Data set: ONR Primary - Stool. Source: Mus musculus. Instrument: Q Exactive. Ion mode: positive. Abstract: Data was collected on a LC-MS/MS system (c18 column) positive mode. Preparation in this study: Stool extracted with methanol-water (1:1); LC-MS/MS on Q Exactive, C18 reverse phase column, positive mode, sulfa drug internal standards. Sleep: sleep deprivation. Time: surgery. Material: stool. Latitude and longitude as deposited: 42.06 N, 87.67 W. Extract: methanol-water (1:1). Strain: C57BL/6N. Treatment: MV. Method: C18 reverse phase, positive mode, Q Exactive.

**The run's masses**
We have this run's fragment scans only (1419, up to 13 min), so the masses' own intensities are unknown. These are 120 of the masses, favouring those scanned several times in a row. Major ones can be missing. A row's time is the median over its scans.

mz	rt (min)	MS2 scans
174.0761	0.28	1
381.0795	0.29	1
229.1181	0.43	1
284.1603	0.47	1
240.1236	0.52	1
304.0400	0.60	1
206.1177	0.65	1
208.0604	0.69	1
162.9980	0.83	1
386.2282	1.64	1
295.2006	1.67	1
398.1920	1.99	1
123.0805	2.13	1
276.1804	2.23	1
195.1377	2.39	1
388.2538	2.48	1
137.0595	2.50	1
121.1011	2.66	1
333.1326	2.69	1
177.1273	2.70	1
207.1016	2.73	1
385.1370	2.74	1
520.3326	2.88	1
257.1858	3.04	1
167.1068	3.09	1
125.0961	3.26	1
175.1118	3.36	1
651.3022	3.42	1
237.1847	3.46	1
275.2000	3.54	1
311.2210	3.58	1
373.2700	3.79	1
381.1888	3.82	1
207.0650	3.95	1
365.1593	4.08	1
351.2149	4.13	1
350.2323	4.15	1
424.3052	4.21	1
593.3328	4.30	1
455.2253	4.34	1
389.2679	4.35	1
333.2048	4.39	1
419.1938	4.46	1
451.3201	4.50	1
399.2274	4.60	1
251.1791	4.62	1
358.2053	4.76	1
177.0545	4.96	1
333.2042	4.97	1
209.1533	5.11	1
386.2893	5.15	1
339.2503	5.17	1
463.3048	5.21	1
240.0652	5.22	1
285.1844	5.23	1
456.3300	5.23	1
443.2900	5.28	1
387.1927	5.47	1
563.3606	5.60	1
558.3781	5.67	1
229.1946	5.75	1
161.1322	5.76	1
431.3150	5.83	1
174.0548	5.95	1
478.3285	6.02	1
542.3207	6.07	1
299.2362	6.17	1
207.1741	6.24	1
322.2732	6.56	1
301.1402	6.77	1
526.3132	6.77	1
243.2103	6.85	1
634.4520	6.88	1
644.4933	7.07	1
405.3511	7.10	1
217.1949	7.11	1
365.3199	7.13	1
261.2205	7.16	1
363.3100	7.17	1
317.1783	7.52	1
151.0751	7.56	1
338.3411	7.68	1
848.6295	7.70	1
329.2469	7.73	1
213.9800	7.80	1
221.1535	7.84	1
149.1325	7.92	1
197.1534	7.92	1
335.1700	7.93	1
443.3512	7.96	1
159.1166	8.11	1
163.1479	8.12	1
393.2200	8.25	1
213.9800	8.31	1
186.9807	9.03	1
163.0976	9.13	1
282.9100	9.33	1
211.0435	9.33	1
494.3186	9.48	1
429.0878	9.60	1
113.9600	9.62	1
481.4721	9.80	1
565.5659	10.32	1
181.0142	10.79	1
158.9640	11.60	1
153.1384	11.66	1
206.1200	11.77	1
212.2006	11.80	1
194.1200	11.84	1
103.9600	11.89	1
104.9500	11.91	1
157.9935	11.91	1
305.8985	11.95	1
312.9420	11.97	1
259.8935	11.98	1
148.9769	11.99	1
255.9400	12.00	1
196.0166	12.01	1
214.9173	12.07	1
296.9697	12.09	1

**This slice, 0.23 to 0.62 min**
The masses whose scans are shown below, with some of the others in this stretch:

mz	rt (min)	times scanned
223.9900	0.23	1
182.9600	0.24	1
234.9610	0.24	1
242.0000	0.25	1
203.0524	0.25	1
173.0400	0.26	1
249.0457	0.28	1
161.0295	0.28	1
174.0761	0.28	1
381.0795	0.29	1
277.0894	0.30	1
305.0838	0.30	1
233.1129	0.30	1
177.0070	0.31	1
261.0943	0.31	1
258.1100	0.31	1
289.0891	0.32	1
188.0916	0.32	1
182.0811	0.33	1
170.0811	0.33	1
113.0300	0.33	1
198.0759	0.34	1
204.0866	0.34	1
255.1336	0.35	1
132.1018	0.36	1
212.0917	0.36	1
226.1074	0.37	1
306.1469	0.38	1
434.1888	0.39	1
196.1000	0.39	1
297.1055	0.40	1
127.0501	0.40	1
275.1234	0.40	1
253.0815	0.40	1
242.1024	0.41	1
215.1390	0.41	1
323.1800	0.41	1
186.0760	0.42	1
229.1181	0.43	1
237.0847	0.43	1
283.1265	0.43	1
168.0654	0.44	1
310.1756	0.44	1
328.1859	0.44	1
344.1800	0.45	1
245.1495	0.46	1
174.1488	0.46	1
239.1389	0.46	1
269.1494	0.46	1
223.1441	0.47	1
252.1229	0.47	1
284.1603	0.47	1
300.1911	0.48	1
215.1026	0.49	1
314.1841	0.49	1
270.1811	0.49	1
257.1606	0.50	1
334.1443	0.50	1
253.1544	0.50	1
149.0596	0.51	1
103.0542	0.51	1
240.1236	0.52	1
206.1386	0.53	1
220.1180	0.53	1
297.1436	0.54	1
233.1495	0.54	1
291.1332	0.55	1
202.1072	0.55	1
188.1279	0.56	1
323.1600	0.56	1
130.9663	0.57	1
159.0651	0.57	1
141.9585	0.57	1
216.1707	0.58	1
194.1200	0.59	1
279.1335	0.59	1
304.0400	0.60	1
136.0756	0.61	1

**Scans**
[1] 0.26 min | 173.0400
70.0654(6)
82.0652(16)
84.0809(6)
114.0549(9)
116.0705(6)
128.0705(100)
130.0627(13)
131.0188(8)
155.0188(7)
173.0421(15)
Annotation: Small ions: 82.0652 C5H8N+, 70.0654 C4H8N+.

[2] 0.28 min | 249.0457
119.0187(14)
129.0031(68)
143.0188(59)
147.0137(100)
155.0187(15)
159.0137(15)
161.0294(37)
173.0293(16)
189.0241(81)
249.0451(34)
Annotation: Losses from the precursor: C2H4O2 to 189.0241.

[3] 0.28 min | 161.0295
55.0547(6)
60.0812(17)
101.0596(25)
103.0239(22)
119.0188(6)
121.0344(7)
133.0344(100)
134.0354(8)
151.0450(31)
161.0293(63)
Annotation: Likely magnesium adduct ion: MgC4H9O5+.

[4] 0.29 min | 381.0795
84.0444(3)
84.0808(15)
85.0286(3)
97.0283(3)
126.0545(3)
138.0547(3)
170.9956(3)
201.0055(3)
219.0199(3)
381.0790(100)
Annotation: Small ions: 138.0547 C7H8NO2+, 97.0283 C5H5O2+, 85.0286 C4H5O2+, 84.0808 C5H10N+, 84.0444 C4H6NO+. Often a marker: 84.0808 (lysine or pipecolate immonium), 84.0444 (glutamate or glutamine fragment); isomers are possible.

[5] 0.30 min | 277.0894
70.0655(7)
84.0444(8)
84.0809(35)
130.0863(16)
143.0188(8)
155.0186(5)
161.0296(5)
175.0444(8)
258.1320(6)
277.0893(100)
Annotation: Small ions: 130.0863 C6H12NO2+, 84.0809 C5H10N+, 84.0444 C4H6NO+, 70.0655 C4H8N+. Often a marker: 84.0809 (lysine or pipecolate immonium), 84.0444 (glutamate or glutamine fragment), 70.0655 (proline immonium); isomers are possible.

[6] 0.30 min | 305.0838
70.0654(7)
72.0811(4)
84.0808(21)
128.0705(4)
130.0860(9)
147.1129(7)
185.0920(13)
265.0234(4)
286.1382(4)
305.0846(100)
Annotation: Small ions: 130.0860 C6H12NO2+, 128.0705 C6H10NO2+, 84.0808 C5H10N+, 72.0811 C4H10N+, 70.0654 C4H8N+. Often a marker: 84.0808 (lysine or pipecolate immonium), 70.0654 (proline immonium); isomers are possible.

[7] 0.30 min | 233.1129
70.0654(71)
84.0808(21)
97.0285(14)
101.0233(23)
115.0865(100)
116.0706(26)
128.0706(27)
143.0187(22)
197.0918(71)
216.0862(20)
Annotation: Losses from the precursor: NH3 to 216.0862, 2 H2O to 197.0918. Tentatively N2-Succinyl-ornithine, NCCCC(NC(=O)CCC(=O)O)C(=O)O (C9H16N2O5, [M+H]+).
Ranked candidates for C9H16N2O5 [M+H]+:
N2-Succinyl-ornithine, NCCCC(NC(=O)CCC(=O)O)C(=O)O: 0.63
not listed: 0.37

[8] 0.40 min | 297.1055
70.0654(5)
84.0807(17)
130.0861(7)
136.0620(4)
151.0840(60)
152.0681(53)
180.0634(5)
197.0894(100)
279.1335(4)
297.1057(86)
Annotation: C11H18N2NaO6+; most likely C11H18N2O6 as [M+Na]+. No structure assigned.

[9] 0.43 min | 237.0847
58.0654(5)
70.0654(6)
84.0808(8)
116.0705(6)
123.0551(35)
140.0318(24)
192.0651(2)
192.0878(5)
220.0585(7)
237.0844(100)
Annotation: Losses from the precursor: NH3 to 220.0585. Best ion formula, uncertain: C9H14N2NaO4+.

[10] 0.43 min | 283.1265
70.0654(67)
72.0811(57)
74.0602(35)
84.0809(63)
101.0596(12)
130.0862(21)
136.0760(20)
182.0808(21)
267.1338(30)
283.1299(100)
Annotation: Small ions: 130.0862 C6H12NO2+, 84.0809 C5H10N+, 74.0602 C3H8NO+, 72.0811 C4H10N+, 70.0654 C4H8N+. Often a marker: 84.0809 (lysine or pipecolate immonium), 70.0654 (proline immonium); isomers are possible.

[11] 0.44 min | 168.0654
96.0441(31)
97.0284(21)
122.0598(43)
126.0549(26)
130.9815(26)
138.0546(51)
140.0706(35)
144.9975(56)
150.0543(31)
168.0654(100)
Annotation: Losses from the precursor: H2O to 150.0543, CO to 140.0706, CH2O to 138.0546, CH2O2 to 122.0598. The ion is C8H10NO3+.

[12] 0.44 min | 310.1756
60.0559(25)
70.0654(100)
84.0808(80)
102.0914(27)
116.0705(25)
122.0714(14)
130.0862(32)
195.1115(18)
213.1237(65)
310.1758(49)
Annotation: Likely Pro-Pro-Pro, O=C(O)C1CCCN1C(=O)C1CCCN1C(=O)C1CCCN1 or a close isomer (C15H23N3O4, [M+H]+).

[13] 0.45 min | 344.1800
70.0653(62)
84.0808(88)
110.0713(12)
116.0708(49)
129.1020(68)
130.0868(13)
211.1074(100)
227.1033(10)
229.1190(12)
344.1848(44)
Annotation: C15H26N3O6+; most likely C15H25N3O6 as [M+H]+. No structure assigned.

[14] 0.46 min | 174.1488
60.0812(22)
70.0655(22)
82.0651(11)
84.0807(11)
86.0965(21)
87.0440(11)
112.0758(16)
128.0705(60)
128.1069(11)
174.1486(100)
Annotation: Losses from the precursor: C2H6O to 128.1069. The ion is C9H20NO2+.

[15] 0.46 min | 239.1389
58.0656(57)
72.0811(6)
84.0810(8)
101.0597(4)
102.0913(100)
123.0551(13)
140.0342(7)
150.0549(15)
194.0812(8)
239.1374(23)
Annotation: Best ion formula, uncertain: C12H19N2O3+. A better scan would help confirm this.

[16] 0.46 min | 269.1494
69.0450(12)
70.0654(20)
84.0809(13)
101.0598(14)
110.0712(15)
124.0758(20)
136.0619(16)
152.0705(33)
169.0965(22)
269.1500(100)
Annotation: Tentatively Cc1ncc(CO)c(CNC(C(=O)O)C(C)C)c1O (C13H20N2O4, [M+H]+).
Ranked candidates for C13H20N2O4 [M+H]+:
Cc1ncc(CO)c(CNC(C(=O)O)C(C)C)c1O: 0.55
not listed: 0.45

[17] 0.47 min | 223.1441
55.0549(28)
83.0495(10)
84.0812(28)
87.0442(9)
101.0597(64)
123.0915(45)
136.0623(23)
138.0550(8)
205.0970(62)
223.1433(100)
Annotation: Best ion formula, uncertain: C12H19N2O2+.

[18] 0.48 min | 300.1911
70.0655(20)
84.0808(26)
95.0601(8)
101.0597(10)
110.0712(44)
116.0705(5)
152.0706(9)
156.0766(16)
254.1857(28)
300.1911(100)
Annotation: Losses from the precursor: CH2O2 to 254.1857. Best ion formula, uncertain: C14H26N3O4+.

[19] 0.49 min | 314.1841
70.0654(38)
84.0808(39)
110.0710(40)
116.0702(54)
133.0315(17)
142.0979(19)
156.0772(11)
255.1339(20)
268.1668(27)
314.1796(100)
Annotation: Small ions: 116.0702 C5H10NO2+, 110.0710 C5H8N3+, 84.0808 C5H10N+, 70.0654 C4H8N+. Often a marker: 110.0710 (histidine immonium), 84.0808 (lysine or pipecolate immonium), 70.0654 (proline immonium); isomers are possible.

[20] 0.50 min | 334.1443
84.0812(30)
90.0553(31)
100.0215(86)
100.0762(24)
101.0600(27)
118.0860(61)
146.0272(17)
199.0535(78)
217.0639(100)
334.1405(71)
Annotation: Small ions: 118.0860 C5H12NO2+, 101.0600 C5H9O2+, 100.0762 C5H10NO+, 90.0553 C3H8NO2+, 84.0812 C5H10N+. Often a marker: 84.0812 (lysine or pipecolate immonium); isomers are possible.

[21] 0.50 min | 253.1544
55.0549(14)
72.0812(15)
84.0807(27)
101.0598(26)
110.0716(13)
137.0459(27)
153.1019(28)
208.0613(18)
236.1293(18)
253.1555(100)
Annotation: Losses from the precursor: NH3 to 236.1293. Best ion formula, uncertain: C13H21N2O3+.
Ranked candidates for C13H20N2O3 [M+H]+:
NCCCCNC(Cc1ccc(O)cc1)C(=O)O: 0.19
not listed: 0.81

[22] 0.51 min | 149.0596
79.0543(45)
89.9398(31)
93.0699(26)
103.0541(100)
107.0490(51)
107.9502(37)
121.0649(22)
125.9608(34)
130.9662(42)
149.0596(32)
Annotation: Losses from the precursor: CO to 121.0649, C2H2O to 107.0490, CH2O2 to 103.0541. C9H9O2+; most likely C9H8O2 as [M+H]+. No structure assigned.

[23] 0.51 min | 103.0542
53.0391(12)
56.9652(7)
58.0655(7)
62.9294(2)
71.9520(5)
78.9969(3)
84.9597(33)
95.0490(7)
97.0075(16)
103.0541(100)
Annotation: The ion is C8H7+. Another ion of the same compound would help confirm this.

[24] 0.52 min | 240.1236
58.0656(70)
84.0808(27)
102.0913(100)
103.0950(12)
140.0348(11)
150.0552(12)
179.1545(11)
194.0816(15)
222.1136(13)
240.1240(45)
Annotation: Losses from the precursor: H2O to 222.1136, C2H6O to 194.0816. Best ion formula, uncertain: C12H18NO4+.

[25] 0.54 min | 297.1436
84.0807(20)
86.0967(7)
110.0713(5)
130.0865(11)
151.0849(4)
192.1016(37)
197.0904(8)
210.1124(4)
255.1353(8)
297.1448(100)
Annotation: Losses from the precursor: C6H10O4 to 151.0849. C14H21N2O5+; most likely C14H20N2O5 as [M+H]+. No structure assigned. Likely class: Carboxylic acids and derivatives. A better scan would help confirm this.
Ranked candidates for C14H20N2O5 [M+H]+:
CC(=O)NC(CCCCn1cc(O)c(=O)cc1C)C(=O)O (in silico): 0.07
CC(=O)NC(CCCCn1ccc(=O)c(O)c1C)C(=O)O (in silico): 0.05
CC(=O)NC(CCCCNCC(=O)c1ccco1)C(=O)O (in silico): 0.04
not listed: 0.84

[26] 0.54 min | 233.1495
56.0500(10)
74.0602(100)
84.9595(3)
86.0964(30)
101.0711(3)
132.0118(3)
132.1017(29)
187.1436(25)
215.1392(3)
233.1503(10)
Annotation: Losses from the precursor: CH2O2 to 187.1436. C10H21N2O4+; most likely C10H20N2O4 as [M+H]+. No structure assigned. Likely class: Carboxylic acids and derivatives.

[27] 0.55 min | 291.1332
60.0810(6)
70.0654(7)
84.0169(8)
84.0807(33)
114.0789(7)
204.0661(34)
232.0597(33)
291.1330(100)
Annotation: Losses from the precursor: C3H9N to 232.0597. C15H19N2O4+; most likely C15H18N2O4 as [M+H]+. No structure assigned. A better scan would help confirm this.

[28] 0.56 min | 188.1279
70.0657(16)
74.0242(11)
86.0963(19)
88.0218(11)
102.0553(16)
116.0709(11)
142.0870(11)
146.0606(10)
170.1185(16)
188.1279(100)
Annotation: Losses from the precursor: H2O to 170.1185, C2H6O to 142.0870. C9H18NO3+; most likely C9H17NO3 as [M+H]+. No structure assigned.

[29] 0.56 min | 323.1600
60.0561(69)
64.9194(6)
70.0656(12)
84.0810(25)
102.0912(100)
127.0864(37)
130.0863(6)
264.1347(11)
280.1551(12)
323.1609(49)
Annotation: Losses from the precursor: HNCO to 280.1551. Best ion formula, uncertain: C16H23N2O5+. Another ion of the same compound would help confirm this.

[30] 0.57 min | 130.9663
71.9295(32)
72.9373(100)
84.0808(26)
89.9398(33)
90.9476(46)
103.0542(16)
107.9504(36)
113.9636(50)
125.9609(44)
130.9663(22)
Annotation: Likely inorganic or metal-containing ion.

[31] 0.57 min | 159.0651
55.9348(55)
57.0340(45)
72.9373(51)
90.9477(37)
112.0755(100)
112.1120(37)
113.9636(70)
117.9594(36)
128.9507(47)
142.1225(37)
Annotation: Small ions: 57.0340 C3H5O+.

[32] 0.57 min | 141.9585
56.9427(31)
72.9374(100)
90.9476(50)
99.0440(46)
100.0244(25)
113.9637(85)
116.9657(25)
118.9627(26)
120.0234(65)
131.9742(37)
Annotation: Likely inorganic or metal-containing ion.

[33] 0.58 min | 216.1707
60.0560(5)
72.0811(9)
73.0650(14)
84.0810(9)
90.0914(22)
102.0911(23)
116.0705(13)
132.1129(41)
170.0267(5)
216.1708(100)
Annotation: Small ions: 132.1129 C5H14N3O+, 116.0705 C5H10NO2+, 102.0911 C5H12NO+, 90.0914 C4H12NO+, 73.0650 C4H9O+. Formula candidates: C10H22N3O2+, score 0.39.

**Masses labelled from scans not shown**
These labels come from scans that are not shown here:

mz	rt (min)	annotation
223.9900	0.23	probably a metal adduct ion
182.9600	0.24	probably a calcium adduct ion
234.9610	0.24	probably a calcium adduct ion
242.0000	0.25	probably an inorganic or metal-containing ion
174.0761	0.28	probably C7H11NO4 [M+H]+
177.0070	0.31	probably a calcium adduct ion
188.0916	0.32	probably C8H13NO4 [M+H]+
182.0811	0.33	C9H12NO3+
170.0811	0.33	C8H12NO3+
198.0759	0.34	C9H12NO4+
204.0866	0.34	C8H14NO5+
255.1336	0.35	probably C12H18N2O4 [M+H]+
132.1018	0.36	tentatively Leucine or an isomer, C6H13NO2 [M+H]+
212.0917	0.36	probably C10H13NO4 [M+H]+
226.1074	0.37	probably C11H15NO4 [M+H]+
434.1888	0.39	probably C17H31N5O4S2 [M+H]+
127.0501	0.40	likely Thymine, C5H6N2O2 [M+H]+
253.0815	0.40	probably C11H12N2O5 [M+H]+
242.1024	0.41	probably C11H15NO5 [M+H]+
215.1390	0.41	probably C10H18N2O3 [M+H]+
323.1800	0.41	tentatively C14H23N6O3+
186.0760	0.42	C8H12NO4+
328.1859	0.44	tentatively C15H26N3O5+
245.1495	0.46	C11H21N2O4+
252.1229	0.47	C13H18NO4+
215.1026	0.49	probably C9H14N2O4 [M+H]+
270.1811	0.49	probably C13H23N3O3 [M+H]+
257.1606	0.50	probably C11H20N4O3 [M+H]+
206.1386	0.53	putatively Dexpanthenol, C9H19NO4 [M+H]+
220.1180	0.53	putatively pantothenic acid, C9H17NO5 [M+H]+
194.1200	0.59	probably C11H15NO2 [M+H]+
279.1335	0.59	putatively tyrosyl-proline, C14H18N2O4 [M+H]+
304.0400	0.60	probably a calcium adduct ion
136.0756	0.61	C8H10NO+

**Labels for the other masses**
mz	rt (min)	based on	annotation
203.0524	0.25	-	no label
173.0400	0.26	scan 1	no label
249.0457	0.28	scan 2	no label
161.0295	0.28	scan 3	probably a magnesium adduct ion
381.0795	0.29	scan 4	no label
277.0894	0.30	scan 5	no label
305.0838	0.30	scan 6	no label
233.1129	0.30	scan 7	tentatively N2-Succinyl-ornithine, C9H16N2O5 [M+H]+
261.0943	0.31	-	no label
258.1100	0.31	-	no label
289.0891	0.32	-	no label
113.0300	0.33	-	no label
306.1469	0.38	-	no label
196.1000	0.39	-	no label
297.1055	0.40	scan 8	probably C11H18N2O6 [M+Na]+
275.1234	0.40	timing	probably [M+H]+ of the molecule that gives 297.1055 (C11H18N2O6)
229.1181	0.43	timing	probably [M+NH4]+ of the molecule that gives 212.0917 (C10H13NO4)
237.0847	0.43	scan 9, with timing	probably [M+Na]+ of the molecule that gives 215.1026 (C9H14N2O4)
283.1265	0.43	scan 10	no label
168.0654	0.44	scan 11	C8H10NO3+
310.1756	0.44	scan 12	likely Pro-Pro-Pro or an isomer, C15H23N3O4 [M+H]+
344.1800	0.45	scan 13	probably C15H25N3O6 [M+H]+
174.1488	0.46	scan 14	C9H20NO2+
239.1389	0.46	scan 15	tentatively C12H19N2O3+
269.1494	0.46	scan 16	tentatively Cc1ncc(CO)c(CNC(C(=O)O)C(C)C)c1O, C13H20N2O4 [M+H]+
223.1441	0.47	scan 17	tentatively C12H19N2O2+
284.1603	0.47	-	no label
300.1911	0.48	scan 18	tentatively C14H26N3O4+
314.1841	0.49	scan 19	no label
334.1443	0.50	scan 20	no label
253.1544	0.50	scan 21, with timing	probably [M+H-NH3]+ of the molecule that gives 270.1811 (C13H23N3O3)
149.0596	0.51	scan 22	probably C9H8O2 [M+H]+
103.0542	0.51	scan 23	probably C8H7+
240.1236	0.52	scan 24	tentatively C12H18NO4+
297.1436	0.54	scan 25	probably C14H20N2O5 [M+H]+
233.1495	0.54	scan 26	probably C10H20N2O4 [M+H]+
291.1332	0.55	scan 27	probably C15H18N2O4 [M+H]+
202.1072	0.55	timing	probably [M+H-H2O]+ of the molecule that gives 220.1180 (putatively pantothenic acid)
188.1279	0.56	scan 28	probably C9H17NO3 [M+H]+
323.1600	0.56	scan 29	tentatively C16H23N2O5+
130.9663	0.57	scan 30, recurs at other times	probably an inorganic or metal-containing ion (perhaps background, or a peak's tail)
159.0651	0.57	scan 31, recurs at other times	no label (perhaps background, or a peak's tail)
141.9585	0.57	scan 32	probably an inorganic or metal-containing ion
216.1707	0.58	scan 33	no label

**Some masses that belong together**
- At 0.36 min, 2 masses probably come from one molecule, C10H13NO4: 212.0917 [M+H]+ and 229.1181 [M+NH4]+.
- At 0.40 min, 2 masses probably come from one molecule, C11H18N2O6: 297.1055 [M+Na]+ and 275.1234 [M+H]+.
- At 0.49 min, 2 masses probably come from one molecule, C9H14N2O4: 215.1026 [M+H]+ and 237.0847 [M+Na]+.
- At 0.49 min, 2 masses probably come from one molecule, C13H23N3O3: 270.1811 [M+H]+ and 253.1544 [M+H-NH3]+.
- At 0.53 min, 2 masses probably come from one molecule, putatively pantothenic acid (C9H17NO5): 220.1180 [M+H]+ and 202.1072 [M+H-H2O]+.